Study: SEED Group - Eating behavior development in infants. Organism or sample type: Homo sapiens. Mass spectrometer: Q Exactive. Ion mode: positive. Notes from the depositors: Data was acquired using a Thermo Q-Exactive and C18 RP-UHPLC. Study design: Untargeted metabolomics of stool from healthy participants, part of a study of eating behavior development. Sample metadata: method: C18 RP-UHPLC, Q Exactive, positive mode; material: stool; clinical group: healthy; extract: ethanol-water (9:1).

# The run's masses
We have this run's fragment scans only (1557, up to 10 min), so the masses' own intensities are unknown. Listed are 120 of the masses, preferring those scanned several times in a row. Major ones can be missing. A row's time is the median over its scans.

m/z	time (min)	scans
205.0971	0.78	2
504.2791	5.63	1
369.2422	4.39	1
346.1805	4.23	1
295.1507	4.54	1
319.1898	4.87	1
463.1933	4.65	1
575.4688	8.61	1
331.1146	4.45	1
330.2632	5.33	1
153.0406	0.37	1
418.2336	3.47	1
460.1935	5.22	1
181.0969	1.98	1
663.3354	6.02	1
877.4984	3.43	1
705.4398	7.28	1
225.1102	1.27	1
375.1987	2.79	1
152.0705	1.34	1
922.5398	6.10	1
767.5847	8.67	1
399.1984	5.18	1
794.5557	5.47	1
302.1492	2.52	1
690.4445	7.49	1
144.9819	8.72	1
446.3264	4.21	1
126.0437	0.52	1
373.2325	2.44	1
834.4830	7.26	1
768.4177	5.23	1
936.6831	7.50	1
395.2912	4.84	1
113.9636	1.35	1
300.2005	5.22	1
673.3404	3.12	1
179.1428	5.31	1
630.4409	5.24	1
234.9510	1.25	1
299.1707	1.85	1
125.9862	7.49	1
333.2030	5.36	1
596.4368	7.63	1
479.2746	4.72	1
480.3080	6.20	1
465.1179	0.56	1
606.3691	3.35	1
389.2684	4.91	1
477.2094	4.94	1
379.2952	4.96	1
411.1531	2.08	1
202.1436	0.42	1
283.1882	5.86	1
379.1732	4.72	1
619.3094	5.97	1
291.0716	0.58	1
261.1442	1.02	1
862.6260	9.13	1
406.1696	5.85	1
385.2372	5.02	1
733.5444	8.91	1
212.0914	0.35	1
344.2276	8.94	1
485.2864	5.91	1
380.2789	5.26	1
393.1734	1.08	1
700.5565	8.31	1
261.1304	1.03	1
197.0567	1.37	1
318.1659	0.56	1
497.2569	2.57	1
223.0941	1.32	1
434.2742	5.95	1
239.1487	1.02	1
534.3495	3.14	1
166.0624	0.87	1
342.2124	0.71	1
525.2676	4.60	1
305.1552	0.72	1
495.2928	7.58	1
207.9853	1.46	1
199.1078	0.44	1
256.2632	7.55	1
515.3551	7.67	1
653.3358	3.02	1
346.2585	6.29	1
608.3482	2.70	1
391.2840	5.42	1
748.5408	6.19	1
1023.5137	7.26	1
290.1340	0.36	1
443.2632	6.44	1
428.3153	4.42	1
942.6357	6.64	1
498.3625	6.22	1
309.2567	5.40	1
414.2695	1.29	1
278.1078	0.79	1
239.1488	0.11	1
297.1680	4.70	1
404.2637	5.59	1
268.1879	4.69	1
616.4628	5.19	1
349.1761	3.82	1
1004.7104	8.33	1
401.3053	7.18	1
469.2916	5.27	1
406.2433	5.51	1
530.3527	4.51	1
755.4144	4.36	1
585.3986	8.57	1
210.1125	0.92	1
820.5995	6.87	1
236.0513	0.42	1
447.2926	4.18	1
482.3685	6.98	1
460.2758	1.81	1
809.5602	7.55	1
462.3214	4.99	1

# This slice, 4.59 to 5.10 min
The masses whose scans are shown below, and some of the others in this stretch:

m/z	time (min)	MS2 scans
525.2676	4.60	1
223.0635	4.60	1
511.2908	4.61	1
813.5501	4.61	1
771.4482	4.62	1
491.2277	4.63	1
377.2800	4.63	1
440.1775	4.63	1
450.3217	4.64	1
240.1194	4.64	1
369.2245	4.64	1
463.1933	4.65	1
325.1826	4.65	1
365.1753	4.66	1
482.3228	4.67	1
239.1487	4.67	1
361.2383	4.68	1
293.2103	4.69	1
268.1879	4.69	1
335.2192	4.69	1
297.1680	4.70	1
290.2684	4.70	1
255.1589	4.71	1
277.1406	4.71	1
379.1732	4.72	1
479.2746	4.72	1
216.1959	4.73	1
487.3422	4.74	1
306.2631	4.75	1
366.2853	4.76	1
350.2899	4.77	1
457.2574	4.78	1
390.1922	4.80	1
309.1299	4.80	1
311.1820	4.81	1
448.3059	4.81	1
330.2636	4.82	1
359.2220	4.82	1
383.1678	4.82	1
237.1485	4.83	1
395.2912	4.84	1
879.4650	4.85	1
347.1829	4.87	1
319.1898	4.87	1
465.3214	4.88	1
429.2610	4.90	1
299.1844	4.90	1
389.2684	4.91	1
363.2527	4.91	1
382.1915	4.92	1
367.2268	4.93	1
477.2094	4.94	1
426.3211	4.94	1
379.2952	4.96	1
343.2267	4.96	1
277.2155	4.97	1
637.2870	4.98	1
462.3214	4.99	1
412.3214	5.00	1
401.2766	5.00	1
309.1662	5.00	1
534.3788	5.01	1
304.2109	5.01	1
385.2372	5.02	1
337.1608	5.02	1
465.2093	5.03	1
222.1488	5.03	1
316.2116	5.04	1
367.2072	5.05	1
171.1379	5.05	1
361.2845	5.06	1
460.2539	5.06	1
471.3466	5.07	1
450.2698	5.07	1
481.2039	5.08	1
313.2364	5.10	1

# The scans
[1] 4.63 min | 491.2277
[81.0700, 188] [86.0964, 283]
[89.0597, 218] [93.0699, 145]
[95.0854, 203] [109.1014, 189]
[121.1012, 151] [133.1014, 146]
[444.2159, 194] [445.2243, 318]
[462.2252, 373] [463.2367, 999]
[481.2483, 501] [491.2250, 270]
Losses from the precursor: CH2O2 to 445.2243. Low-mass fragments fit 121.1012 C9H13+, 109.1014 C8H13+, 95.0854 C7H11+, 93.0699 C7H9+, 89.0597 C4H9O2+, 86.0964 C5H12N+, 81.0700 C6H9+. Commonly read as 89.0597 (polyethylene glycol unit), 86.0964 (leucine or isoleucine immonium), though other structures fit.

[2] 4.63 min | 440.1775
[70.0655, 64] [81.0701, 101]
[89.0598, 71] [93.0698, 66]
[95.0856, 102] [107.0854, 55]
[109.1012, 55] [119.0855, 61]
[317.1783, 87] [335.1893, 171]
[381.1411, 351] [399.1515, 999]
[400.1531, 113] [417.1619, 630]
Low-mass fragments fit 119.0855 C9H11+, 109.1012 C8H13+, 107.0854 C8H11+, 95.0856 C7H11+, 93.0698 C7H9+, 89.0598 C4H9O2+, 81.0701 C6H9+, 70.0655 C4H8N+.

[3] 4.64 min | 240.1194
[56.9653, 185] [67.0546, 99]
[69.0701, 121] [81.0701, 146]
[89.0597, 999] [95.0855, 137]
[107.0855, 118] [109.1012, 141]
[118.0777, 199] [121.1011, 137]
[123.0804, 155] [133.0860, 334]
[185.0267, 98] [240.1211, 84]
Low-mass fragments fit 109.1012 C8H13+, 95.0855 C7H11+, 89.0597 C4H9O2+, 81.0701 C6H9+, 69.0701 C5H9+, 67.0546 C5H7+. Commonly read as 89.0597 (polyethylene glycol unit), though other structures fit.

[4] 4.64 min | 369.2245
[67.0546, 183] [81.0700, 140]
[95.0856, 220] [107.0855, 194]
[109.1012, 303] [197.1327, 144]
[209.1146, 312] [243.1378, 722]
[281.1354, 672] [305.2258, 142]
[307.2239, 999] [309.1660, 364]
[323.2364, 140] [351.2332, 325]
Best ion formula, uncertain: C18H34NaO6+. (p = 0.57).
Structure candidates for C18H34O6 [M+Na]+, most likely first: Phloionic acid, O=C(O)CCCCCCCC(O)C(O)CCCCCCCC(=O)O 0.19 | other 0.81
Fragment ions: 67.0546 C5H7+ | 81.0700 C6H9+ | 95.0856 C7H11+ | 107.0855 C8H11+ | 109.1012 C8H13+ | 197.1327 C15H17+ | 209.1146 C10H18NaO3+ | 281.1354 C13H22NaO5+ | 307.2239 C17H32NaO3+ | 309.1660 C15H26NaO5+

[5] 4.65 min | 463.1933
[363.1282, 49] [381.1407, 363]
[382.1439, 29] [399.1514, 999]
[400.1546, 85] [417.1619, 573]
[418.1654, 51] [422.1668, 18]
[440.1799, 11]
Composition C22H32NaO9+; not identified further. This scan alone may not settle the call. Some main peaks are unassigned, so the spectrum may be mixed.

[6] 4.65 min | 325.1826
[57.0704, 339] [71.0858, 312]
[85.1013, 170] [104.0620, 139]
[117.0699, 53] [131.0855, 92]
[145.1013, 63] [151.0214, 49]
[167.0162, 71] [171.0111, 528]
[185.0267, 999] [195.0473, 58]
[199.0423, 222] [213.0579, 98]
Best ion formula, uncertain: C18H29O3S+. (p = 0.65).
Fragment ions: 57.0704 C4H9+ | 71.0858 C5H11+ | 85.1013 C6H13+ | 104.0620 C8H8+• | 117.0699 C9H9+ | 131.0855 C10H11+ | 145.1013 C11H13+ | 151.0214 C8H7OS+ | 167.0162 C8H7O2S+ | 171.0111 C7H7O3S+ | 185.0267 C8H9O3S+ | 195.0473 C10H11O2S+ | 199.0423 C9H11O3S+ | 213.0579 C10H13O3S+

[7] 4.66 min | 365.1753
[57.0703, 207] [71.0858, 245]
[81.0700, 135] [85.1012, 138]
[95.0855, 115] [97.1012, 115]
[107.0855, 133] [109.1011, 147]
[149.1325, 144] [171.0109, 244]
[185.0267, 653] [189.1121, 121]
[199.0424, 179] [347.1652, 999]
Losses from the precursor: H2O to 347.1652. Low-mass fragments fit 149.1325 C11H17+, 109.1011 C8H13+, 107.0855 C8H11+, 97.1012 C7H13+, 95.0855 C7H11+, 85.1012 C6H13+, 81.0700 C6H9+, 71.0858 C5H11+, 57.0703 C4H9+.

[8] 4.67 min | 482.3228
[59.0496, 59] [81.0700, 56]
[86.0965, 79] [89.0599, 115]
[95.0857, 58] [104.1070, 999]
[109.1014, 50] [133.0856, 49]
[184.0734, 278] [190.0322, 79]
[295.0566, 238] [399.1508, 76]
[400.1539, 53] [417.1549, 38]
Low-mass fragments fit 109.1014 C8H13+, 104.1070 C5H14NO+, 95.0857 C7H11+, 89.0599 C4H9O2+, 86.0965 C5H12N+, 81.0700 C6H9+, 59.0496 C3H7O+. Commonly read as 104.1070 (choline), though other structures fit. Candidate ion formulas, none certain: C23H49NO7P+, score 0.19.

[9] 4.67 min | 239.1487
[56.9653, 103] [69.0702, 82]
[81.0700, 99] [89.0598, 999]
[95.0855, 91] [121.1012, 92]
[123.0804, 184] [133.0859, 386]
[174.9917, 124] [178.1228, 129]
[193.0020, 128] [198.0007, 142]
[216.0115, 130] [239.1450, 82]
[M+H]+ of C10H22O6; a weak lead is pentaethylene glycol, OCCOCCOCCOCCOCCO or something close to it. (p = 0.56).
Structure candidates for C10H22O6 [M+H]+, most likely first: pentaethylene glycol, OCCOCCOCCOCCOCCO 0.45 | OCCOCC(COCCO)COCCO 0.04 | 4-[2-[2-(2-hydroxyethoxy)ethoxy]ethoxy]butane-1,3-diol, OCCOCCOCCOCC(O)CCO 0.04 | other 0.47
Fragment ions: 69.0702 C5H9+ | 81.0700 C6H9+ | 89.0598 C4H9O2+ | 95.0855 C7H11+ | 121.1012 C9H13+ | 123.0804 C8H11O+

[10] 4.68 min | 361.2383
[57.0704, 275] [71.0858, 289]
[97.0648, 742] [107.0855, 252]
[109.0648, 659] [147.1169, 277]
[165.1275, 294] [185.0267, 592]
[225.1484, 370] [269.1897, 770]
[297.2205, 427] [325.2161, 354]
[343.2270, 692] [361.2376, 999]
Ion C22H33O4+, likely [M+H]+ of C22H32O4; structure open. (p = 0.92).
Structure candidates for C22H32O4 [M+H]+, most likely first: 9alpha-hydroxy-3-oxo-23,24-bisnorchol-4-en-22-oate, CC(C(=O)O)C1CCC2C3CCC4=CC(=O)CCC4(C)C3(O)CCC12C 0.10 | CC(C(=O)O)C1CC2=CC(=O)CCC2(C)C2CCC3(C)C(O)CCC3C12 0.03 | other 0.87
Fragment ions: 57.0704 C4H9+ | 71.0858 C5H11+ | 97.0648 C6H9O+ | 107.0855 C8H11+ | 109.0648 C7H9O+ | 147.1169 C11H15+ | 165.1275 C11H17O+ | 225.1484 C13H21O3+ | 269.1897 C19H25O+ | 297.2205 C21H29O+ | 325.2161 C22H29O2+ | 343.2270 C22H31O3+ | 361.2376 precursor

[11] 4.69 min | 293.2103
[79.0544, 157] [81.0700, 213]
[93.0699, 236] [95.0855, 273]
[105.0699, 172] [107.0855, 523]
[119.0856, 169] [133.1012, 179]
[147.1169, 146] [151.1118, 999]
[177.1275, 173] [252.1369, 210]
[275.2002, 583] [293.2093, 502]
Composition C18H29O3+; not identified further. (p = 1.00).
Fragment ions: 79.0544 C6H7+ | 81.0700 C6H9+ | 93.0699 C7H9+ | 95.0855 C7H11+ | 105.0699 C8H9+ | 107.0855 C8H11+ | 119.0856 C9H11+ | 147.1169 C11H15+ | 151.1118 C10H15O+ | 177.1275 C12H17O+ | 275.2002 C18H27O2+ | 293.2093 precursor

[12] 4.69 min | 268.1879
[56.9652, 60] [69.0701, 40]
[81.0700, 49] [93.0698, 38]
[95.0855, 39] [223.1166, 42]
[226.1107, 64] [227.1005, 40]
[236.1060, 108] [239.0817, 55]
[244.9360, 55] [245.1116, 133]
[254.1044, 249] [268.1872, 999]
Composition C13H27NNaO3+; not identified further. Another ion of the same compound would help confirm this.

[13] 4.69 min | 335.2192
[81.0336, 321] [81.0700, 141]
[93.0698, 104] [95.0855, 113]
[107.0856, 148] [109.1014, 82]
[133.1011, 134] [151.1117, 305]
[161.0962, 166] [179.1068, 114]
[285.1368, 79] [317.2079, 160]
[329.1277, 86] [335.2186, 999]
Losses from the precursor: H2O to 317.2079. Low-mass fragments fit 109.1014 C8H13+, 107.0856 C8H11+, 95.0855 C7H11+, 93.0698 C7H9+, 81.0700 C6H9+, 81.0336 C5H5O+.

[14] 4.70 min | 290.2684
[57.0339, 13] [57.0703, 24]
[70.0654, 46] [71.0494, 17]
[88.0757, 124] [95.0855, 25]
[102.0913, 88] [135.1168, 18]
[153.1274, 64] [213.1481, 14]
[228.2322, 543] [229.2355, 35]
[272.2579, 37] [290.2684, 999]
Composition C16H36NO3+; not identified further. (p = 0.99).
Fragment ions: 57.0703 C4H9+ | 70.0654 C4H8N+ | 88.0757 C4H10NO+ | 95.0855 C7H11+ | 102.0913 C5H12NO+ | 153.1274 C10H17O+ | 228.2322 C14H30NO+ | 272.2579 C16H34NO2+ | 290.2684 precursor

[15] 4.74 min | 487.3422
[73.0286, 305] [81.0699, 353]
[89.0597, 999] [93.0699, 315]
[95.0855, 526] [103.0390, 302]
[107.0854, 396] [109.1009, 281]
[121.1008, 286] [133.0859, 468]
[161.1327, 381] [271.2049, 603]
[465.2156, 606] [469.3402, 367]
Low-mass fragments fit 161.1327 C12H17+, 121.1008 C9H13+, 109.1009 C8H13+, 107.0854 C8H11+, 103.0390 C4H7O3+, 95.0855 C7H11+, 93.0699 C7H9+, 89.0597 C4H9O2+, 81.0699 C6H9+, 73.0286 C3H5O2+. Commonly read as 89.0597 (polyethylene glycol unit), though other structures fit.

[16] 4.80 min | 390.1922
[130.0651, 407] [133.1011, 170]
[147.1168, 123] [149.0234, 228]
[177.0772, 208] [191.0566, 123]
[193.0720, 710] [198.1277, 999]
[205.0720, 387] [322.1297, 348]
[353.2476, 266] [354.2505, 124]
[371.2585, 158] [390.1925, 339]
Tentatively Roquefortine C, C=CC(C)(C)C12CC3C(O)=NC(=Cc4cnc[nH]4)C(=O)N3C1Nc1ccccc12 (C22H23N5O2, [M+H]+). (p = 0.51).
Structure candidates for C22H23N5O2 [M+H]+, most likely first: Roquefortine C, C=CC(C)(C)C12CC3C(O)=NC(=Cc4cnc[nH]4)C(=O)N3C1Nc1ccccc12 0.51 | CC(C)=CCn1cc(CC2NC(=O)C(=Cc3cnc[nH]3)NC2=O)c2ccccc21 0.09 | C=CC(C)(C)C12CC3C(=O)NC(=CC4C=NC=N4)C(=O)N3C1Nc1ccccc12 0.07 | other 0.33
Fragment ions: 130.0651 C9H8N+ | 147.1168 C11H15+ | 177.0772 C8H9N4O+ | 191.0566 C8H7N4O2+ | 193.0720 C8H9N4O2+ | 198.1277 C14H16N+ | 205.0720 C9H9N4O2+ | 322.1297 C17H16N5O2+ | 390.1925 precursor

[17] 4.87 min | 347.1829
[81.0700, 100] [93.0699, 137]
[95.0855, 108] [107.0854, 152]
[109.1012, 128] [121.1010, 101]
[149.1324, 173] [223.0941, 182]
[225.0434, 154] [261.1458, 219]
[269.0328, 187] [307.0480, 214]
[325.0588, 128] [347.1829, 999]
Low-mass fragments fit 149.1324 C11H17+, 121.1010 C9H13+, 109.1012 C8H13+, 107.0854 C8H11+, 95.0855 C7H11+, 93.0699 C7H9+, 81.0700 C6H9+.

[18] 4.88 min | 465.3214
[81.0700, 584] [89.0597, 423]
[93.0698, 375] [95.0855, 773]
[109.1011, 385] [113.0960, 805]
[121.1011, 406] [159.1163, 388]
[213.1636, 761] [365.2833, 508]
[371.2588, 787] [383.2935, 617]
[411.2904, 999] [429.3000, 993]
Composition C27H45O6+; not identified further. (p = 0.98). Likely class: Steroids and steroid derivatives.
Fragment ions: 81.0700 C6H9+ | 93.0698 C7H9+ | 95.0855 C7H11+ | 109.1011 C8H13+ | 113.0960 C7H13O+ | 121.1011 C9H13+ | 159.1163 C12H15+ | 213.1636 C16H21+ | 365.2833 C26H37O+ | 371.2588 C24H35O3+ | 383.2935 C26H39O2+ | 411.2904 C27H39O3+ | 429.3000 C27H41O4+

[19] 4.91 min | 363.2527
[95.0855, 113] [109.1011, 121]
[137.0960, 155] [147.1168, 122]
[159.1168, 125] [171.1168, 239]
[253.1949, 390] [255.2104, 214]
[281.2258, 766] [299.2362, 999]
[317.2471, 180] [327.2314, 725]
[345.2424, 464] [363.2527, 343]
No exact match. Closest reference: Hecogenin, CC1CCC2(OC1)OC1CC3C4CCC5CC(O)CCC5(C)C4CC(=O)C3(C)C1C2C ([M+H]+ 431.3156), shifted by -68.0626 (-C5H8). Likely C22H34O4, observed as [M+H]+. The formula is firmer than the structure.
Fragment ions: 95.0855 C7H11+ | 109.1011 C8H13+ | 137.0960 C9H13O+ | 147.1168 C11H15+ | 159.1168 C12H15+ | 171.1168 C13H15+ | 281.2258 C21H29+ | 299.2362 C21H31O+ | 317.2471 C21H33O2+ | 327.2314 C22H31O2+ | 345.2424 C22H33O3+ | 363.2527 precursor

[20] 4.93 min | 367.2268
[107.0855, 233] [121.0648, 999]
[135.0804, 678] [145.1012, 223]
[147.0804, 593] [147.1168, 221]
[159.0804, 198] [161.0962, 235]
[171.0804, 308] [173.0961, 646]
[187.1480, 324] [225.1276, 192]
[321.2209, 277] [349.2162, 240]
Composition C24H31O3+; not identified further. (p = 1.00).
Fragment ions: 107.0855 C8H11+ | 121.0648 C8H9O+ | 135.0804 C9H11O+ | 145.1012 C11H13+ | 147.0804 C10H11O+ | 147.1168 C11H15+ | 159.0804 C11H11O+ | 161.0962 C11H13O+ | 171.0804 C12H11O+ | 173.0961 C12H13O+ | 187.1480 C14H19+ | 225.1276 C16H17O+ | 321.2209 C23H29O+ | 349.2162 C24H29O2+

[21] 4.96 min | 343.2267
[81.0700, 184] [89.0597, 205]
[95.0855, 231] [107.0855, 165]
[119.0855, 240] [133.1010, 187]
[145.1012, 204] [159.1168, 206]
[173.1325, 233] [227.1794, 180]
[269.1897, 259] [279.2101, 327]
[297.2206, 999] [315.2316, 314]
Composition C22H31O3+; not identified further. (p = 1.00).
Fragment ions: 81.0700 C6H9+ | 95.0855 C7H11+ | 107.0855 C8H11+ | 119.0855 C9H11+ | 145.1012 C11H13+ | 159.1168 C12H15+ | 173.1325 C13H17+ | 227.1794 C17H23+ | 269.1897 C19H25O+ | 279.2101 C21H27+ | 297.2206 C21H29O+ | 315.2316 C21H31O2+

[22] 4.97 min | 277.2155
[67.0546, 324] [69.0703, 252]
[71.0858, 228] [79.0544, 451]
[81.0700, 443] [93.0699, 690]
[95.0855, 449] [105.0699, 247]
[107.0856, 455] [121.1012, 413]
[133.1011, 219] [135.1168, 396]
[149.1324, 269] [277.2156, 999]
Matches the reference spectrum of FA 18:4: C18H28O2, ion [M+H]+. Double-bond position and branching are not determined.
Fragment ions: 67.0546 C5H7+ | 69.0703 C5H9+ | 71.0858 C5H11+ | 79.0544 C6H7+ | 81.0700 C6H9+ | 93.0699 C7H9+ | 95.0855 C7H11+ | 105.0699 C8H9+ | 107.0856 C8H11+ | 121.1012 C9H13+ | 135.1168 C10H15+ | 149.1324 C11H17+ | 277.2156 precursor

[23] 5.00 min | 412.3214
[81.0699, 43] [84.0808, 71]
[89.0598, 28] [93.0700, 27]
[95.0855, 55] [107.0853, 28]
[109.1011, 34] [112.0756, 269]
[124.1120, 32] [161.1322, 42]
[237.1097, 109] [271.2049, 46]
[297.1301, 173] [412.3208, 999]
Composition C27H42NO2+; not identified further. (p = 0.99).
Fragment ions: 81.0699 C6H9+ | 84.0808 C5H10N+ | 93.0700 C7H9+ | 95.0855 C7H11+ | 107.0853 C8H11+ | 109.1011 C8H13+ | 112.0756 C6H10NO+ | 124.1120 C8H14N+ | 161.1322 C12H17+ | 271.2049 C19H27O+ | 412.3208 precursor

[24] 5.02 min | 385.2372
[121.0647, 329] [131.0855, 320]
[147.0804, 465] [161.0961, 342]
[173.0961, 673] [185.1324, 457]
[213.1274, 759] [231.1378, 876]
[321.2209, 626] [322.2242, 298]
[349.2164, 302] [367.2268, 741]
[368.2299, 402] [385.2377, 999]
Best ion formula, uncertain: C24H33O4+. (p = 0.80).
Fragment ions: 121.0647 C8H9O+ | 131.0855 C10H11+ | 147.0804 C10H11O+ | 161.0961 C11H13O+ | 173.0961 C12H13O+ | 185.1324 C14H17+ | 213.1274 C15H17O+ | 231.1378 C15H19O2+ | 321.2209 C23H29O+ | 349.2164 C24H29O2+ | 367.2268 C24H31O3+ | 385.2377 precursor

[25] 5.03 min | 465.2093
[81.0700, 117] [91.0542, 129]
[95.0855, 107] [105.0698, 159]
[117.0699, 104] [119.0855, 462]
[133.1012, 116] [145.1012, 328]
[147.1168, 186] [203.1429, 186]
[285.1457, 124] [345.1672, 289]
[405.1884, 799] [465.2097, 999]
Ion C22H34NaO9+, likely [M+Na]+ of C22H34O9; structure open. (p = 0.98).
Fragment ions: 81.0700 C6H9+ | 91.0542 C7H7+ | 95.0855 C7H11+ | 105.0698 C8H9+ | 117.0699 C9H9+ | 119.0855 C9H11+ | 145.1012 C11H13+ | 147.1168 C11H15+ | 203.1429 C14H19O+ | 285.1457 C16H22NaO3+ | 345.1672 C18H26NaO5+ | 405.1884 C20H30NaO7+ | 465.2097 precursor

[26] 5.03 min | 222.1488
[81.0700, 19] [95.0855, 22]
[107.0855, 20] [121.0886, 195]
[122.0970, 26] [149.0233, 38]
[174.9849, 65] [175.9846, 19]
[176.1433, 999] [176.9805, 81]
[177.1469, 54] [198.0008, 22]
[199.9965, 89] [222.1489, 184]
Composition C13H20NO2+; not identified further. (p = 1.00).
Fragment ions: 121.0886 C8H11N+• | 176.1433 C12H18N+ | 222.1489 precursor

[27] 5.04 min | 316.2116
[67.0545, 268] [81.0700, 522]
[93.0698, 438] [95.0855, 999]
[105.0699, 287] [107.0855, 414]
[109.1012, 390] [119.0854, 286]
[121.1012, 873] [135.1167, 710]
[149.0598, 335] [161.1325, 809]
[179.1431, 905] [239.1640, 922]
Ion C16H30NO5+, likely [M+NH4]+ of C16H26O5; structure open. (p = 0.98).
Fragment ions: 67.0545 C5H7+ | 81.0700 C6H9+ | 93.0698 C7H9+ | 95.0855 C7H11+ | 105.0699 C8H9+ | 107.0855 C8H11+ | 109.1012 C8H13+ | 119.0854 C9H11+ | 121.1012 C9H13+ | 135.1167 C10H15+ | 149.0598 C9H9O2+ | 161.1325 C12H17+ | 179.1431 C12H19O+ | 239.1640 C14H23O3+

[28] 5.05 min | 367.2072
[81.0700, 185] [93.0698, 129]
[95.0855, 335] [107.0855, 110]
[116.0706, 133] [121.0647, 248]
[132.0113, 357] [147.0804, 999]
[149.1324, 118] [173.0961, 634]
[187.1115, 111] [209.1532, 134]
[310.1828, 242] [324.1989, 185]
Ion C18H32NaO6+, likely [M+Na]+ of C18H32O6; structure open. This scan alone may not settle the call. (p = 0.89).
Fragment ions: 81.0700 C6H9+ | 93.0698 C7H9+ | 95.0855 C7H11+ | 107.0855 C8H11+ | 121.0647 C8H9O+ | 147.0804 C10H11O+ | 149.1324 C11H17+ | 173.0961 C12H13O+ | 187.1115 C13H15O+ | 209.1532 C13H21O2+

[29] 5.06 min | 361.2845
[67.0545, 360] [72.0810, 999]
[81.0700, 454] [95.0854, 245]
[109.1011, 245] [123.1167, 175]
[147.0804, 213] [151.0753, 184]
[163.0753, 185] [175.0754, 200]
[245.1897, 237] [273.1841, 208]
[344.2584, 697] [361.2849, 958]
Composition C22H37N2O2+; not identified further. (p = 0.99).
Fragment ions: 67.0545 C5H7+ | 72.0810 C4H10N+ | 81.0700 C6H9+ | 95.0854 C7H11+ | 109.1011 C8H13+ | 123.1167 C9H15+ | 147.0804 C10H11O+ | 151.0753 C9H11O2+ | 163.0753 C10H11O2+ | 175.0754 C11H11O2+ | 245.1897 C17H25O+ | 273.1841 C18H25O2+ | 344.2584 C22H34NO2+ | 361.2849 precursor

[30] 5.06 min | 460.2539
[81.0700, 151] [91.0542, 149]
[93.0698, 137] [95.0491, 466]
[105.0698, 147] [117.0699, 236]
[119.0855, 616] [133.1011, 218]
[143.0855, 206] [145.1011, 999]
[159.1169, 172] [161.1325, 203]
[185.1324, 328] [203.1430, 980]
Comes out with scan 25, and together they fit one molecule, C22H34O9, as [M+Na]+ there and [M+NH4]+ here. That would make the ion C22H38NO9+.
Fragment ions: 81.0700 C6H9+ | 91.0542 C7H7+ | 93.0698 C7H9+ | 95.0491 C6H7O+ | 105.0698 C8H9+ | 117.0699 C9H9+ | 119.0855 C9H11+ | 143.0855 C11H11+ | 145.1011 C11H13+ | 159.1169 C12H15+ | 161.1325 C12H17+ | 185.1324 C14H17+ | 203.1430 C14H19O+

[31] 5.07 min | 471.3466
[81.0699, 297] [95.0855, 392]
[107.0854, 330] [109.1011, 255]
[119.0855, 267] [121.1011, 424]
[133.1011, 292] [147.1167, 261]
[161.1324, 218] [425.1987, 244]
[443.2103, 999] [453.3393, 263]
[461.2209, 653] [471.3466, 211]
Composition C30H47O4+; not identified further. (p = 1.00).
Fragment ions: 81.0699 C6H9+ | 95.0855 C7H11+ | 107.0854 C8H11+ | 109.1011 C8H13+ | 119.0855 C9H11+ | 121.1011 C9H13+ | 147.1167 C11H15+ | 161.1324 C12H17+ | 471.3466 precursor

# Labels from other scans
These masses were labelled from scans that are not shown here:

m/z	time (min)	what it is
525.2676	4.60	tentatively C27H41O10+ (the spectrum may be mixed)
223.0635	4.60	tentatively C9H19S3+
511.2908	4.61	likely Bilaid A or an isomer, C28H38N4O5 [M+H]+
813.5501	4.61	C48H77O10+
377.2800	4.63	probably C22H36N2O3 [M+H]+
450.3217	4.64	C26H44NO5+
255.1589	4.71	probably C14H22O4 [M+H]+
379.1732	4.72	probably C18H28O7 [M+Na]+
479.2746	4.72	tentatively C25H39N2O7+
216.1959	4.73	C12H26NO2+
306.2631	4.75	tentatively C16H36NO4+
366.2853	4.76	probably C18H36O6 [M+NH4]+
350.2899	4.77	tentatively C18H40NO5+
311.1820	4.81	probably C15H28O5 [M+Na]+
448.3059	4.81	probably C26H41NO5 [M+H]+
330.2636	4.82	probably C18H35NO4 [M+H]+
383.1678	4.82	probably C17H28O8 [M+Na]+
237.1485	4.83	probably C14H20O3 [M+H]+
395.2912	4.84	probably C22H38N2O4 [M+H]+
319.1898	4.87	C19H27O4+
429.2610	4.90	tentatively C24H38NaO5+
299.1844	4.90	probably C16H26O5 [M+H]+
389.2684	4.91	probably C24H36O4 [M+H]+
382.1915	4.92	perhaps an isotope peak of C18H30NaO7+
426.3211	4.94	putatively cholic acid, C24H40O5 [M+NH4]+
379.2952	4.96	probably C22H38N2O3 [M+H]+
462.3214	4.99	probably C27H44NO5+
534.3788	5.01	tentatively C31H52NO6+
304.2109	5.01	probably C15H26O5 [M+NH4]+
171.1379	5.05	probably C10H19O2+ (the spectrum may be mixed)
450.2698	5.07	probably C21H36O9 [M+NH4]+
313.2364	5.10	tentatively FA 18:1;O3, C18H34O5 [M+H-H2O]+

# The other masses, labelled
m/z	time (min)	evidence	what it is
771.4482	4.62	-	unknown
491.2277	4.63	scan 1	unknown
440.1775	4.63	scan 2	unknown
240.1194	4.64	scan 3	unknown
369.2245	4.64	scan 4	tentatively C18H34NaO6+
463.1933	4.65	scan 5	probably C22H32NaO9+ (the spectrum may be mixed)
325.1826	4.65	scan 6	tentatively C18H29O3S+
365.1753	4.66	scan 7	unknown
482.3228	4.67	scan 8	unknown
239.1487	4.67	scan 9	tentatively pentaethylene glycol or an isomer, C10H22O6 [M+H]+, usually a lab contaminant
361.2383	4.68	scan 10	probably C22H32O4 [M+H]+
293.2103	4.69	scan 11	C18H29O3+
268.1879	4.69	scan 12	probably C13H27NNaO3+
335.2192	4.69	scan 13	unknown
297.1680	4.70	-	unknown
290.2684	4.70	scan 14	C16H36NO3+
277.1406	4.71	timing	probably [M+Na]+ of the molecule that gives 255.1589 (C14H22O4)
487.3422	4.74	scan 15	unknown
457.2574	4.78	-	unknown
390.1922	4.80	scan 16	tentatively Roquefortine C, C22H23N5O2 [M+H]+
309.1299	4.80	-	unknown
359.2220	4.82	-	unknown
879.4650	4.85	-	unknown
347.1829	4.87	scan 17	unknown
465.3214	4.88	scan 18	C27H45O6+
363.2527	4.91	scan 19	probably C22H34O4 [M+H]+
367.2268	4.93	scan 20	C24H31O3+
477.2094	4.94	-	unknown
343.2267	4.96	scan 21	C22H31O3+
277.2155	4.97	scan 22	putatively FA 18:4, C18H28O2 [M+H]+
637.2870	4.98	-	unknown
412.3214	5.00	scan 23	C27H42NO2+
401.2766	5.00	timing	probably [M+Na]+ of the molecule that gives 379.2952 (C22H38N2O3)
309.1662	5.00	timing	probably [M+Na]+ of the molecule that gives 304.2109 (C15H26O5)
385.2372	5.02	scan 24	tentatively C24H33O4+
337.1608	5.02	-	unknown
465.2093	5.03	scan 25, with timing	probably [M+Na]+ of the molecule that gives 460.2539 (C22H34O9)
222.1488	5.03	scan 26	C13H20NO2+
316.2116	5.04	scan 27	probably C16H26O5 [M+NH4]+
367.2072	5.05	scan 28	probably C18H32O6 [M+Na]+
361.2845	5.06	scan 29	C22H37N2O2+
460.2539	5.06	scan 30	probably C22H34O9 [M+NH4]+
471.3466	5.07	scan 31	C30H47O4+
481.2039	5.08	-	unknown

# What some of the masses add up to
- At 4.71 min, 2 masses probably come from one molecule, C14H22O4: 255.1589 [M+H]+ and 277.1406 [M+Na]+.
- At 4.96 min, 2 masses probably come from one molecule, C22H38N2O3: 379.2952 [M+H]+ and 401.2766 [M+Na]+.
- At 5.01 min, 2 masses probably come from one molecule, C15H26O5: 304.2109 [M+NH4]+ and 309.1662 [M+Na]+.
- At 5.06 min, 2 masses probably come from one molecule, C22H34O9: 460.2539 [M+NH4]+ and 465.2093 [M+Na]+.